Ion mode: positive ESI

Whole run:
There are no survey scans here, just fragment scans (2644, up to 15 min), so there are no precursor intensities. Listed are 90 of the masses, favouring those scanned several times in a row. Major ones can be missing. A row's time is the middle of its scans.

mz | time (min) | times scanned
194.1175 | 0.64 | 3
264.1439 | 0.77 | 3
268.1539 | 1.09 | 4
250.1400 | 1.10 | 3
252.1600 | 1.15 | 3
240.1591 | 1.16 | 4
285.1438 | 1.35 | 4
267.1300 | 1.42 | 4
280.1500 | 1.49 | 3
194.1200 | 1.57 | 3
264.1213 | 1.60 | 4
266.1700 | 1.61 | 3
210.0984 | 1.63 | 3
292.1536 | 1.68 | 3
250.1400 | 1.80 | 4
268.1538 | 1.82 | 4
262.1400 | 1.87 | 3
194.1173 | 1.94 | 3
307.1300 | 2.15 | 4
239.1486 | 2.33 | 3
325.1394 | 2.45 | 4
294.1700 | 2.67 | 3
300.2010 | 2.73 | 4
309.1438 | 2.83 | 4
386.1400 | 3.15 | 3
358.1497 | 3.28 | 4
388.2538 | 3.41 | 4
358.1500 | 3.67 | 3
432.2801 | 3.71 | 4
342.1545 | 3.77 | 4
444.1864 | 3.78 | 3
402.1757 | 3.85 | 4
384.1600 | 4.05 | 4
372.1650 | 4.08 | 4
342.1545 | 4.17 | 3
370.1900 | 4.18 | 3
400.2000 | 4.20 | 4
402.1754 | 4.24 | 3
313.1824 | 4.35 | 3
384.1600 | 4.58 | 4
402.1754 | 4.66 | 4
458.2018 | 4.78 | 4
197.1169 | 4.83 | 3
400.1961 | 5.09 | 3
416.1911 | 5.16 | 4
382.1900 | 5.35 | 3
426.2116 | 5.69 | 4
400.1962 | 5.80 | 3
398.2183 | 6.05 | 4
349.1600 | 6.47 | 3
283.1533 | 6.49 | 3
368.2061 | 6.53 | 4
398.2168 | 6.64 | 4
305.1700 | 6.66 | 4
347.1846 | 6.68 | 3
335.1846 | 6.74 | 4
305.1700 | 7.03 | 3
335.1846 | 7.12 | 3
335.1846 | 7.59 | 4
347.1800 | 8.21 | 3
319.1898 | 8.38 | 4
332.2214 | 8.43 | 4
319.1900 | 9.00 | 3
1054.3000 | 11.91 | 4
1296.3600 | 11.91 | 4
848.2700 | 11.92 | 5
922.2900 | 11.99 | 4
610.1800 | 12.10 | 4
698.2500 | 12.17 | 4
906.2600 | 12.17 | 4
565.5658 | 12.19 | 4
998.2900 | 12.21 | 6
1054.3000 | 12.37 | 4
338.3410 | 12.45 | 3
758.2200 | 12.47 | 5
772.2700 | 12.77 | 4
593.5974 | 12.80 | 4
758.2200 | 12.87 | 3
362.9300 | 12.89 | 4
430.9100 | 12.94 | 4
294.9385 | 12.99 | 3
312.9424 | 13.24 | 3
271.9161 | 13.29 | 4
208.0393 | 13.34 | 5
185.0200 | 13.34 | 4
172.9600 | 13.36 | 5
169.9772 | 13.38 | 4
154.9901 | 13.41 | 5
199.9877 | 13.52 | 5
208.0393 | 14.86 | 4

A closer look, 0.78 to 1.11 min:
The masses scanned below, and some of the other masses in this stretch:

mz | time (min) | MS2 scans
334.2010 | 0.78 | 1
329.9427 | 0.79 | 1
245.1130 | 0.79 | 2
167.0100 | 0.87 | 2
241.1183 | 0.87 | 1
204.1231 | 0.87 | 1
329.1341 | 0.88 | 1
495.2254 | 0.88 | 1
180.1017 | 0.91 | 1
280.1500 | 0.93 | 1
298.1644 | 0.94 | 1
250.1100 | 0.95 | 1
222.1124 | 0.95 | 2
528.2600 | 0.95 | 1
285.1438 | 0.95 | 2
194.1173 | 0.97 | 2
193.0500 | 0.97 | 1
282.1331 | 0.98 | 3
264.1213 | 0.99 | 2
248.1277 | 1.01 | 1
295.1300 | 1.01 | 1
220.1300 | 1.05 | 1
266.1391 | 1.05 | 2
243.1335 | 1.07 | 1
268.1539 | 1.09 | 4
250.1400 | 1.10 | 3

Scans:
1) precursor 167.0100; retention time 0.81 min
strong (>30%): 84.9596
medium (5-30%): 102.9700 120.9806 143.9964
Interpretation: Likely calcium adduct ion: CaC3H8N2O2Na+.

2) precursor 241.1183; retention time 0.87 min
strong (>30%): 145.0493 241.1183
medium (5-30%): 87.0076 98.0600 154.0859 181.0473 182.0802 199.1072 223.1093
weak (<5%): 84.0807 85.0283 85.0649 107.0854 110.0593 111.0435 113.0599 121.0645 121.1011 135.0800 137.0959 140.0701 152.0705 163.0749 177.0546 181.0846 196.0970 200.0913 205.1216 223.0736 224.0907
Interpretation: Tentative composition C11H17N2O4+.
Assigned peaks:
- 84.0807: C5H10N+
- 85.0283: C4H5O2+
- 85.0649: C5H9O+
- 87.0076: C3H3O3+
- 98.0600: C5H8NO+
- 107.0854: C8H11+
- 110.0593: C6H8NO+
- 111.0435: C6H7O2+
- 113.0599: C6H9O2+
- 121.0645: C8H9O+
- 135.0800: C9H11O+
- 137.0959: C9H13O+
- 140.0701: C7H10NO2+
- 145.0493: C6H9O4+ (loss of C5H8N2)
- 152.0705: C8H10NO2+ (loss of C3H7NO2)
- 154.0859: C8H12NO2+ (loss of C3H5NO2)
- 163.0749: C10H11O2+ (loss of CH6N2O2)
- 177.0546: C10H9O3+
- 181.0846: C10H13O3+ (loss of CH4N2O)
- 182.0802: C9H12NO3+ (loss of C2H5NO)
- 196.0970: C10H14NO3+ (loss of CH3NO)
- 199.1072: C9H15N2O3+ (loss of C2H2O)
- 200.0913: C9H14NO4+ (loss of C2H3N)
- 224.0907: C11H14NO4+ (loss of NH3)
- 241.1183: precursor

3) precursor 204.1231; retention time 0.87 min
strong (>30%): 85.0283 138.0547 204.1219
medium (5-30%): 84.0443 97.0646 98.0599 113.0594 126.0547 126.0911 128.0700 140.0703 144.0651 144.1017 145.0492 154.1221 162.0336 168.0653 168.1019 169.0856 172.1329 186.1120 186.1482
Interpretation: Ion formula C9H18NO4+; adduct and structure open.
Assigned peaks:
- 84.0443: C4H6NO+
- 85.0283: C4H5O2+
- 97.0646: C6H9O+
- 98.0599: C5H8NO+
- 113.0594: C6H9O2+ (loss of C3H9NO2)
- 126.0547: C6H8NO2+
- 126.0911: C7H12NO+ (loss of C2H6O3)
- 128.0700: C6H10NO2+ (loss of C3H8O2)
- 138.0547: C7H8NO2+
- 140.0703: C7H10NO2+
- 144.0651: C6H10NO3+ (loss of C3H8O)
- 144.1017: C7H14NO2+ (loss of C2H4O2)
- 145.0492: C6H9O4+ (loss of C3H9N)
- 168.1019: C9H14NO2+ (loss of 2 H2O)
- 169.0856: C9H13O3+ (loss of H2O + NH3)
- 186.1120: C9H16NO3+ (loss of H2O)
- 204.1219: precursor

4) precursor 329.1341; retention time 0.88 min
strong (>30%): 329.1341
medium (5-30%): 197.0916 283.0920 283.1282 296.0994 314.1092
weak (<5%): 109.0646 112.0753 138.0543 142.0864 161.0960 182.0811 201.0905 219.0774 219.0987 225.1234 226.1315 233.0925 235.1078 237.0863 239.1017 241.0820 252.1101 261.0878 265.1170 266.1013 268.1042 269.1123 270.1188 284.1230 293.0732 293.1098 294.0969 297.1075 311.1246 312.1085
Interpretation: Tentatively CC=C(NC1=C(OC)C(=NCC(=O)O)CC(O)(CO)C1)C(=O)O (C14H20N2O7, [M+H]+). Class: Carboxylic acids and derivatives.
Structure candidates for C14H20N2O7 [M+H]+, most likely first:
- 0.55 CC=C(NC1=C(OC)C(=NCC(=O)O)CC(O)(CO)C1)C(=O)O
- 0.09 COC1=C(NCC(=O)O)CC(=CO)C=C1NC(C(=O)O)C(C)O
- 0.36 something else
Assigned peaks:
- 109.0646: C7H9O+
- 112.0753: C6H10NO+
- 138.0543: C7H8NO2+
- 142.0864: C7H12NO2+
- 161.0960: C11H13O+
- 182.0811: C9H12NO3+
- 197.0916: C9H13N2O3+
- 201.0905: C13H13O2+
- 225.1234: C11H17N2O3+
- 233.0925: C12H13N2O3+
- 235.1078: C12H15N2O3+ (loss of C2H6O4)
- 237.0863: C11H13N2O4+ (loss of C3H8O3)
- 239.1017: C11H15N2O4+ (loss of C3H6O3)
- 241.0820: C10H13N2O5+ (loss of C4H8O2)
- 265.1170: C13H17N2O4+ (loss of CH2O2 + H2O)
- 266.1013: C13H16NO5+ (loss of CH5NO2)
- 268.1042: C12H16N2O5+•
- 269.1123: C12H17N2O5+ (loss of C2H4O2)
- 283.0920: C12H15N2O6+ (loss of C2H6O)
- 283.1282: C13H19N2O5+ (loss of CH2O2)
- 294.0969: C14H16NO6+ (loss of H2O + NH3)
- 296.0994: C13H16N2O6+•
- 297.1075: C13H17N2O6+ (loss of CH4O)
- 311.1246: C14H19N2O6+ (loss of H2O)
- 312.1085: C14H18NO7+ (loss of NH3)
- 314.1092: C13H18N2O7+•
- 329.1341: precursor

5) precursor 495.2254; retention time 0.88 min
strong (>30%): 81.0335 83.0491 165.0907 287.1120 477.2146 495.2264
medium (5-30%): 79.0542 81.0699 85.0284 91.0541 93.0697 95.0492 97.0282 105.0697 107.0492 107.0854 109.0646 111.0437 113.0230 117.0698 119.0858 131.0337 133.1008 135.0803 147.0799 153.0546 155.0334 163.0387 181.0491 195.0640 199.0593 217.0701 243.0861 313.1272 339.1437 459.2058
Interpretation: Precursor loses H2O to 477.2146. Tentative formulas, best first: C22H39O10S+, score 0.89. Assuming C22H39O10S+: fragments: 477.2146 C22H37O9S+, 459.2058 C22H35O8S+, 313.1272 C15H21O7+, 287.1120 C13H19O7+, 243.0861 C11H15O6+, 217.0701 C9H13O6+, 199.0593 C9H11O5+, 195.0640 C10H11O4+, 181.0491 C9H9O4+, 165.0907 C10H13O2+, 163.0387 C9H7O3+, 155.0334 C7H7O4+, 153.0546 C8H9O3+, 147.0799 C10H11O+, 135.0803 C9H11O+, 131.0337 C5H7O4+, 119.0858 C9H11+, 117.0698 C9H9+, 113.0230 C5H5O3+, 111.0437 C6H7O2+, 109.0646 C7H9O+, 107.0854 C8H11+, 107.0492 C7H7O+, 105.0697 C8H9+, 97.0282 C5H5O2+, 95.0492 C6H7O+, 93.0697 C7H9+, 91.0541 C7H7+, 85.0284 C4H5O2+, 83.0491 C5H7O+, 81.0699 C6H9+, 81.0335 C5H5O+, 79.0542 C6H7+. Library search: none.

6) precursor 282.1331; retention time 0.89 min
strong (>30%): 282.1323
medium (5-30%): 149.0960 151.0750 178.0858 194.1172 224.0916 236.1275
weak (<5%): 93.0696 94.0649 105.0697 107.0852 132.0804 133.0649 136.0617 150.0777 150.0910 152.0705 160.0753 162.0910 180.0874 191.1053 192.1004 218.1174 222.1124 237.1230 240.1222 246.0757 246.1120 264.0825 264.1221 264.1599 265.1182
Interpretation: Likely formula C14H19NO5 ([M+H]+, ion C14H20NO5+). Class: Carboxylic acids and derivatives.
Structure candidates for C14H19NO5 [M+H]+, most likely first:
- 0.22 CC(=O)C=CC=C(C)C1CNC(C(=O)O)C1CC(=O)O (in silico)
- 0.78 something else
Assigned peaks:
- 93.0696: C7H9+
- 94.0649: C6H8N+
- 105.0697: C8H9+
- 107.0852: C8H11+
- 132.0804: C9H10N+
- 133.0649: C9H9O+
- 149.0960: C10H13O+
- 150.0910: C9H12NO+
- 151.0750: C9H11O2+
- 152.0705: C8H10NO2+
- 160.0753: C10H10NO+
- 162.0910: C10H12NO+
- 178.0858: C10H12NO2+
- 194.1172: C11H16NO2+ (loss of C3H4O3)
- 218.1174: C13H16NO2+ (loss of CH2O2 + H2O)
- 222.1124: C12H16NO3+ (loss of C2H4O2)
- 224.0916: C11H14NO4+ (loss of C3H6O)
- 236.1275: C13H18NO3+ (loss of CH2O2)
- 240.1222: C12H18NO4+ (loss of C2H2O)
- 246.1120: C14H16NO3+ (loss of 2 H2O)
- 264.1221: C14H18NO4+ (loss of H2O)
- 282.1323: precursor

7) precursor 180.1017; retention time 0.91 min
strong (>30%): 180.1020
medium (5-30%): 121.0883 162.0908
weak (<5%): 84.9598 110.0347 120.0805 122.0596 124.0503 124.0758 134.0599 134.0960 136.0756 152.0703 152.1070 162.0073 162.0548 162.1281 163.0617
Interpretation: Likely formula C10H13NO2 ([M+H]+, ion C10H14NO2+).
Structure candidates for C10H13NO2 [M+H]+, most likely first:
- 0.10 fusaric acid, CCCCc1ccc(C(=O)O)nc1
- 0.04 3-(5-ethyl-2-pyridinyl)propanoic acid, CCc1ccc(CCC(=O)O)nc1
- 0.86 something else
Assigned peaks:
- 120.0805: C8H10N+ (loss of C2H4O2)
- 122.0596: C7H8NO+ (loss of C3H6O)
- 124.0758: C7H10NO+ (loss of C3H4O)
- 134.0599: C8H8NO+ (loss of C2H6O)
- 134.0960: C9H12N+ (loss of CH2O2)
- 136.0756: C8H10NO+ (loss of C2H4O)
- 152.0703: C8H10NO2+ (loss of C2H4)
- 152.1070: C9H14NO+ (loss of CO)
- 162.0908: C10H12NO+ (loss of H2O)
- 180.1020: precursor

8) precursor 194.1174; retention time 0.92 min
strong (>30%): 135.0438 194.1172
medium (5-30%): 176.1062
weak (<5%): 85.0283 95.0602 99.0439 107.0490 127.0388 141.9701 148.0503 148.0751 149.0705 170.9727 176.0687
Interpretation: Ion formula C11H16NO2+; adduct and structure open.
Structure candidates, most likely first:
- 0.14 isoproterenol, CC(C)NCC(O)c1ccc(O)c(O)c1 as [M+H-H2O]+
- 0.06 2-phenyl-2-(propan-2-ylamino)acetic acid, CC(C)NC(C(=O)O)c1ccccc1 as [M+H]+
- 0.05 (4-carboxyphenyl)methyl-trimethylazanium, C[N+](C)(C)Cc1ccc(C(=O)O)cc1 as [M]+
- 0.04 2-phenyl-2-(propylamino)acetic acid, CCCNC(C(=O)O)c1ccccc1 as [M+H]+
- 0.71 something else
Assigned peaks:
- 85.0283: C4H5O2+
- 99.0439: C5H7O2+ (loss of C6H9N)
- 107.0490: C7H7O+ (loss of C4H9NO)
- 135.0438: C8H7O2+ (loss of C3H9N)
- 148.0751: C9H10NO+ (loss of C2H6O)
- 176.1062: C11H14NO+ (loss of H2O)
- 194.1172: precursor

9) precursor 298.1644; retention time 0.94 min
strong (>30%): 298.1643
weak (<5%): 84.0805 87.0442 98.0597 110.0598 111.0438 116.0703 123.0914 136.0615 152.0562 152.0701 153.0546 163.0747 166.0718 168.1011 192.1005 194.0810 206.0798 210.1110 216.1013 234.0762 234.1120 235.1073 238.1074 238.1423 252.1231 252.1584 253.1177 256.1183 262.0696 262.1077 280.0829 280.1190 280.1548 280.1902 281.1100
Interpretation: Ion formula C15H24NO5+; adduct and structure open.
Assigned peaks:
- 84.0805: C5H10N+
- 87.0442: C4H7O2+
- 98.0597: C5H8NO+
- 110.0598: C6H8NO+
- 111.0438: C6H7O2+
- 116.0703: C5H10NO2+
- 152.0701: C8H10NO2+
- 153.0546: C8H9O3+
- 163.0747: C10H11O2+
- 168.1011: C9H14NO2+
- 194.0810: C10H12NO3+
- 216.1013: C13H14NO2+
- 234.1120: C13H16NO3+
- 238.1074: C12H16NO4+ (loss of C3H8O)
- 238.1423: C13H20NO3+ (loss of C2H4O2)
- 252.1231: C13H18NO4+ (loss of C2H6O)
- 252.1584: C14H22NO3+ (loss of CH2O2)
- 256.1183: C12H18NO5+ (loss of C3H6)
- 280.1548: C15H22NO4+ (loss of H2O)
- 298.1643: precursor

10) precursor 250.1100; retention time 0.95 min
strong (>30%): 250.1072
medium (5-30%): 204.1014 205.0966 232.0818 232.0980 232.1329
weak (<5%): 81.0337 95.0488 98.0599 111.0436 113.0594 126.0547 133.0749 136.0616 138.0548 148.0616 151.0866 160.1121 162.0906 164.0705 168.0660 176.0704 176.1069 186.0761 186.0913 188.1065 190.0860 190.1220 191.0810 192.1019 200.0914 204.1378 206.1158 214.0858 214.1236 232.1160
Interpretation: Tentative composition C13H16NO4+.

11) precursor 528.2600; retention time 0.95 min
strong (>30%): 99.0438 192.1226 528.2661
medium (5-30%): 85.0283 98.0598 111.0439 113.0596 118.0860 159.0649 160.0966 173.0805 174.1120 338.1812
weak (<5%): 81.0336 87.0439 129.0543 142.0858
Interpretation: Fragments with one fitting formula: 160.0966 C7H14NO3+, 118.0860 C5H12NO2+, 113.0596 C6H9O2+, 111.0439 C6H7O2+, 99.0438 C5H7O2+, 98.0598 C5H8NO+, 85.0283 C4H5O2+. Tentative formulas, best first: C29H38NO8+, score 0.36. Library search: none.

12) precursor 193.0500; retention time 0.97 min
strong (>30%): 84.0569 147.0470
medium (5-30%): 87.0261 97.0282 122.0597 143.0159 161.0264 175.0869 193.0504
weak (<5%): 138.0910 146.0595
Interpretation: Fragments with one fitting formula: 97.0282 C5H5O2+. No confident formula. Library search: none.

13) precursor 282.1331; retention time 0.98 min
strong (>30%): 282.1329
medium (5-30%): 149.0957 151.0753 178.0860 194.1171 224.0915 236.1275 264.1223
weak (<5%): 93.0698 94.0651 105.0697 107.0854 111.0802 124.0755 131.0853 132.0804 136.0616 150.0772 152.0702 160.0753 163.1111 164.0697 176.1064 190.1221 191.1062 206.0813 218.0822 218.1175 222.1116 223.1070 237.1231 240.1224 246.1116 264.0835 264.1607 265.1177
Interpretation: Likely formula C14H19NO5 ([M+H]+, ion C14H20NO5+).
Structure candidates for C14H19NO5 [M+H]+, most likely first:
- 0.22 CC(=O)C=CC=C(C)C1CNC(C(=O)O)C1CC(=O)O (in silico)
- 0.78 something else
Assigned peaks:
- 93.0698: C7H9+
- 94.0651: C6H8N+
- 105.0697: C8H9+
- 107.0854: C8H11+
- 111.0802: C7H11O+
- 124.0755: C7H10NO+
- 131.0853: C10H11+
- 132.0804: C9H10N+
- 149.0957: C10H13O+
- 151.0753: C9H11O2+
- 152.0702: C8H10NO2+
- 160.0753: C10H10NO+
- 163.1111: C11H15O+
- 164.0697: C9H10NO2+
- 176.1064: C11H14NO+
- 178.0860: C10H12NO2+
- 190.1221: C12H16NO+ (loss of C2H4O4)
- 191.1062: C12H15O2+ (loss of C2H5NO3)
- 194.1171: C11H16NO2+ (loss of C3H4O3)
- 206.0813: C11H12NO3+ (loss of C3H8O2)
- 218.1175: C13H16NO2+ (loss of CH2O2 + H2O)
- 222.1116: C12H16NO3+ (loss of C2H4O2)
- 224.0915: C11H14NO4+ (loss of C3H6O)
- 236.1275: C13H18NO3+ (loss of CH2O2)
- 240.1224: C12H18NO4+ (loss of C2H2O)
- 246.1116: C14H16NO3+ (loss of 2 H2O)
- 264.1223: C14H18NO4+ (loss of H2O)
- 282.1329: precursor

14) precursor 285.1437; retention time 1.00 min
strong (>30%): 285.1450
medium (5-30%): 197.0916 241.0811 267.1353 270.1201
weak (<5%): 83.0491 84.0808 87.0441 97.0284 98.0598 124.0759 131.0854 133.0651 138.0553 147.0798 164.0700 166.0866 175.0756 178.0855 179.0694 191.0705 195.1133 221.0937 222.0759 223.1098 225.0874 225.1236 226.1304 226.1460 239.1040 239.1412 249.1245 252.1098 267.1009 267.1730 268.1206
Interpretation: Ion formula C13H21N2O5+; adduct and structure open. Class: Carboxylic acids and derivatives.
Assigned peaks:
- 83.0491: C5H7O+
- 84.0808: C5H10N+
- 87.0441: C4H7O2+
- 97.0284: C5H5O2+
- 98.0598: C5H8NO+
- 124.0759: C7H10NO+
- 131.0854: C10H11+
- 133.0651: C9H9O+
- 138.0553: C7H8NO2+
- 147.0798: C10H11O+
- 164.0700: C9H10NO2+
- 166.0866: C9H12NO2+
- 175.0756: C11H11O2+
- 178.0855: C10H12NO2+
- 179.0694: C10H11O3+
- 191.0705: C11H11O3+
- 195.1133: C10H15N2O2+ (loss of C3H6O3)
- 197.0916: C9H13N2O3+ (loss of C4H8O2)
- 222.0759: C11H12NO4+
- 225.0874: C10H13N2O4+ (loss of C3H8O)
- 225.1236: C11H17N2O3+ (loss of C2H4O2)
- 226.1304: C11H18N2O3+•
- 241.0811: C10H13N2O5+ (loss of C3H8)
- 270.1201: C12H18N2O5+•
- 285.1450: precursor

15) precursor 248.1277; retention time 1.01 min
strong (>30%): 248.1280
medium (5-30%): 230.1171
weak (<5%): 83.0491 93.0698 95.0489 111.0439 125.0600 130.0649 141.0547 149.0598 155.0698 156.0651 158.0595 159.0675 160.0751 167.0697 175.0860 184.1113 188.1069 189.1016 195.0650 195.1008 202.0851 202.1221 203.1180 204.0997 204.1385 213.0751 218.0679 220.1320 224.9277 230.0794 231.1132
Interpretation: Ion formula C14H18NO3+; adduct and structure open.
Assigned peaks:
- 83.0491: C5H7O+
- 93.0698: C7H9+
- 95.0489: C6H7O+
- 111.0439: C6H7O2+
- 125.0600: C7H9O2+
- 130.0649: C9H8N+
- 141.0547: C7H9O3+
- 149.0598: C9H9O2+ (loss of C5H9NO)
- 155.0698: C8H11O3+ (loss of C6H7N)
- 156.0651: C7H10NO3+ (loss of C7H8)
- 158.0595: C10H8NO+ (loss of C4H10O2)
- 159.0675: C10H9NO+•
- 160.0751: C10H10NO+ (loss of C4H8O2)
- 167.0697: C9H11O3+ (loss of C5H7N)
- 184.1113: C13H14N+ (loss of CH2O2 + H2O)
- 188.1069: C12H14NO+ (loss of C2H4O2)
- 195.1008: C11H15O3+ (loss of C3H3N)
- 202.0851: C12H12NO2+ (loss of C2H6O)
- 202.1221: C13H16NO+ (loss of CH2O2)
- 204.1385: C13H18NO+ (loss of CO2)
- 220.1320: C13H18NO2+ (loss of CO)
- 230.1171: C14H16NO2+ (loss of H2O)
- 248.1280: precursor

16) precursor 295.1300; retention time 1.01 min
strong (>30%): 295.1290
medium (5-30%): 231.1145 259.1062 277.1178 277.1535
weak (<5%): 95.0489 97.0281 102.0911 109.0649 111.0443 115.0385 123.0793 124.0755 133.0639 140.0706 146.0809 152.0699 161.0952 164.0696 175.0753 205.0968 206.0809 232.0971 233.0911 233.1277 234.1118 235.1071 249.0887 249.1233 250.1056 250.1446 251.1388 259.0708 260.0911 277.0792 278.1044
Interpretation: Ion formula C14H19N2O5+; adduct and structure open.
Assigned peaks:
- 95.0489: C6H7O+
- 97.0281: C5H5O2+
- 102.0911: C5H12NO+
- 109.0649: C7H9O+
- 111.0443: C6H7O2+
- 115.0385: C5H7O3+
- 123.0793: C8H11O+
- 124.0755: C7H10NO+
- 133.0639: C9H9O+
- 140.0706: C7H10NO2+
- 146.0809: C6H12NO3+
- 152.0699: C8H10NO2+
- 161.0952: C11H13O+
- 164.0696: C9H10NO2+
- 175.0753: C11H11O2+
- 205.0968: C11H13N2O2+ (loss of C3H6O3)
- 206.0809: C11H12NO3+ (loss of C3H7NO2)
- 232.0971: C13H14NO3+ (loss of CH5NO2)
- 233.0911: C12H13N2O3+ (loss of C2H6O2)
- 233.1277: C13H17N2O2+ (loss of CH2O3)
- 234.1118: C13H16NO3+ (loss of CH3NO2)
- 235.1071: C12H15N2O3+ (loss of C2H4O2)
- 249.1233: C13H17N2O3+ (loss of CH2O2)
- 251.1388: C13H19N2O3+ (loss of CO2)
- 259.1062: C14H15N2O3+ (loss of 2 H2O)
- 260.0911: C14H14NO4+ (loss of H2O + NH3)
- 277.1178: C14H17N2O4+ (loss of H2O)
- 295.1290: precursor

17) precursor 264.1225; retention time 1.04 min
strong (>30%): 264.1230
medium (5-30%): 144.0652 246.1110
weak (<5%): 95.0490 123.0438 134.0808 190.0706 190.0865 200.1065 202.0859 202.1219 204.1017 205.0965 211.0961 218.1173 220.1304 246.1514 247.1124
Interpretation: Ion formula C14H18NO4+; adduct and structure open.
Assigned peaks:
- 95.0490: C6H7O+
- 123.0438: C7H7O2+
- 134.0808: C5H12NO3+
- 144.0652: C6H10NO3+
- 190.0865: C11H12NO2+ (loss of C3H6O2)
- 200.1065: C13H14NO+ (loss of CH2O2 + H2O)
- 202.0859: C12H12NO2+ (loss of C2H6O2)
- 202.1219: C13H16NO+ (loss of CH2O3)
- 204.1017: C12H14NO2+ (loss of C2H4O2)
- 211.0961: C11H15O4+ (loss of C3H3N)
- 218.1173: C13H16NO2+ (loss of CH2O2)
- 246.1110: C14H16NO3+ (loss of H2O)
- 264.1230: precursor

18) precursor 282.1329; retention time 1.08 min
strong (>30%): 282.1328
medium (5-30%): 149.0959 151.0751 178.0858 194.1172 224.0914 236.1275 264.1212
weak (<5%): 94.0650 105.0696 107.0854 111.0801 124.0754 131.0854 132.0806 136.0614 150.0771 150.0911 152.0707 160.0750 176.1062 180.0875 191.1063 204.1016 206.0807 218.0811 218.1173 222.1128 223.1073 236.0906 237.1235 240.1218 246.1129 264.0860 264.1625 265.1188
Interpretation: Likely formula C14H19NO5 ([M+H]+, ion C14H20NO5+).
Structure candidates for C14H19NO5 [M+H]+, most likely first:
- 0.22 CC(=O)C=CC=C(C)C1CNC(C(=O)O)C1CC(=O)O (in silico)
- 0.78 something else
Assigned peaks:
- 94.0650: C6H8N+
- 105.0696: C8H9+
- 107.0854: C8H11+
- 111.0801: C7H11O+
- 124.0754: C7H10NO+
- 131.0854: C10H11+
- 132.0806: C9H10N+
- 149.0959: C10H13O+
- 150.0911: C9H12NO+
- 151.0751: C9H11O2+
- 152.0707: C8H10NO2+
- 160.0750: C10H10NO+
- 176.1062: C11H14NO+
- 178.0858: C10H12NO2+
- 191.1063: C12H15O2+ (loss of C2H5NO3)
- 194.1172: C11H16NO2+ (loss of C3H4O3)
- 204.1016: C12H14NO2+ (loss of C2H6O3)
- 206.0807: C11H12NO3+ (loss of C3H8O2)
- 218.0811: C12H12NO3+
- 218.1173: C13H16NO2+ (loss of CH2O2 + H2O)
- 222.1128: C12H16NO3+ (loss of C2H4O2)
- 224.0914: C11H14NO4+ (loss of C3H6O)
- 236.0906: C12H14NO4+ (loss of C2H6O)
- 236.1275: C13H18NO3+ (loss of CH2O2)
- 240.1218: C12H18NO4+ (loss of C2H2O)
- 246.1129: C14H16NO3+ (loss of 2 H2O)
- 282.1328: precursor

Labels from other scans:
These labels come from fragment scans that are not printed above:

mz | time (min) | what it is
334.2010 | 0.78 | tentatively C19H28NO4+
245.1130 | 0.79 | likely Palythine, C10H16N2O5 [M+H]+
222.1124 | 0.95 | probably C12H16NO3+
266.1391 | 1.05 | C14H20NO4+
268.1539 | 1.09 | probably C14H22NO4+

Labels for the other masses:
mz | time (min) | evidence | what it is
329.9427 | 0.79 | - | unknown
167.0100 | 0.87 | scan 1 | probably a calcium adduct ion
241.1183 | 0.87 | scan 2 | tentatively C11H17N2O4+
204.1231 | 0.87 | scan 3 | C9H18NO4+
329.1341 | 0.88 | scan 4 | tentatively CC=C(NC1=C(OC)C(=NCC(=O)O)CC(O)(CO)C1)C(=O)O, C14H20N2O7 [M+H]+
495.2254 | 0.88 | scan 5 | unknown
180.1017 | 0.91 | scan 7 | probably C10H13NO2 [M+H]+
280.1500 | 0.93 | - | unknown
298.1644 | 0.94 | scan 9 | C15H24NO5+
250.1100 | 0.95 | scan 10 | tentatively C13H16NO4+
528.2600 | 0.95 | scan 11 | unknown
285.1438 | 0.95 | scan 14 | C13H21N2O5+
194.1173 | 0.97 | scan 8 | C11H16NO2+
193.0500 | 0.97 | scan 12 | unknown
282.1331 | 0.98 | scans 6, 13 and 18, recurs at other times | probably C14H19NO5 [M+H]+ (perhaps background, or a peak's tail)
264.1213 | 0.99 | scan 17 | C14H18NO4+
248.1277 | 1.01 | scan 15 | C14H18NO3+
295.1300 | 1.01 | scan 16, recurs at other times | C14H19N2O5+ (perhaps background, or a peak's tail)
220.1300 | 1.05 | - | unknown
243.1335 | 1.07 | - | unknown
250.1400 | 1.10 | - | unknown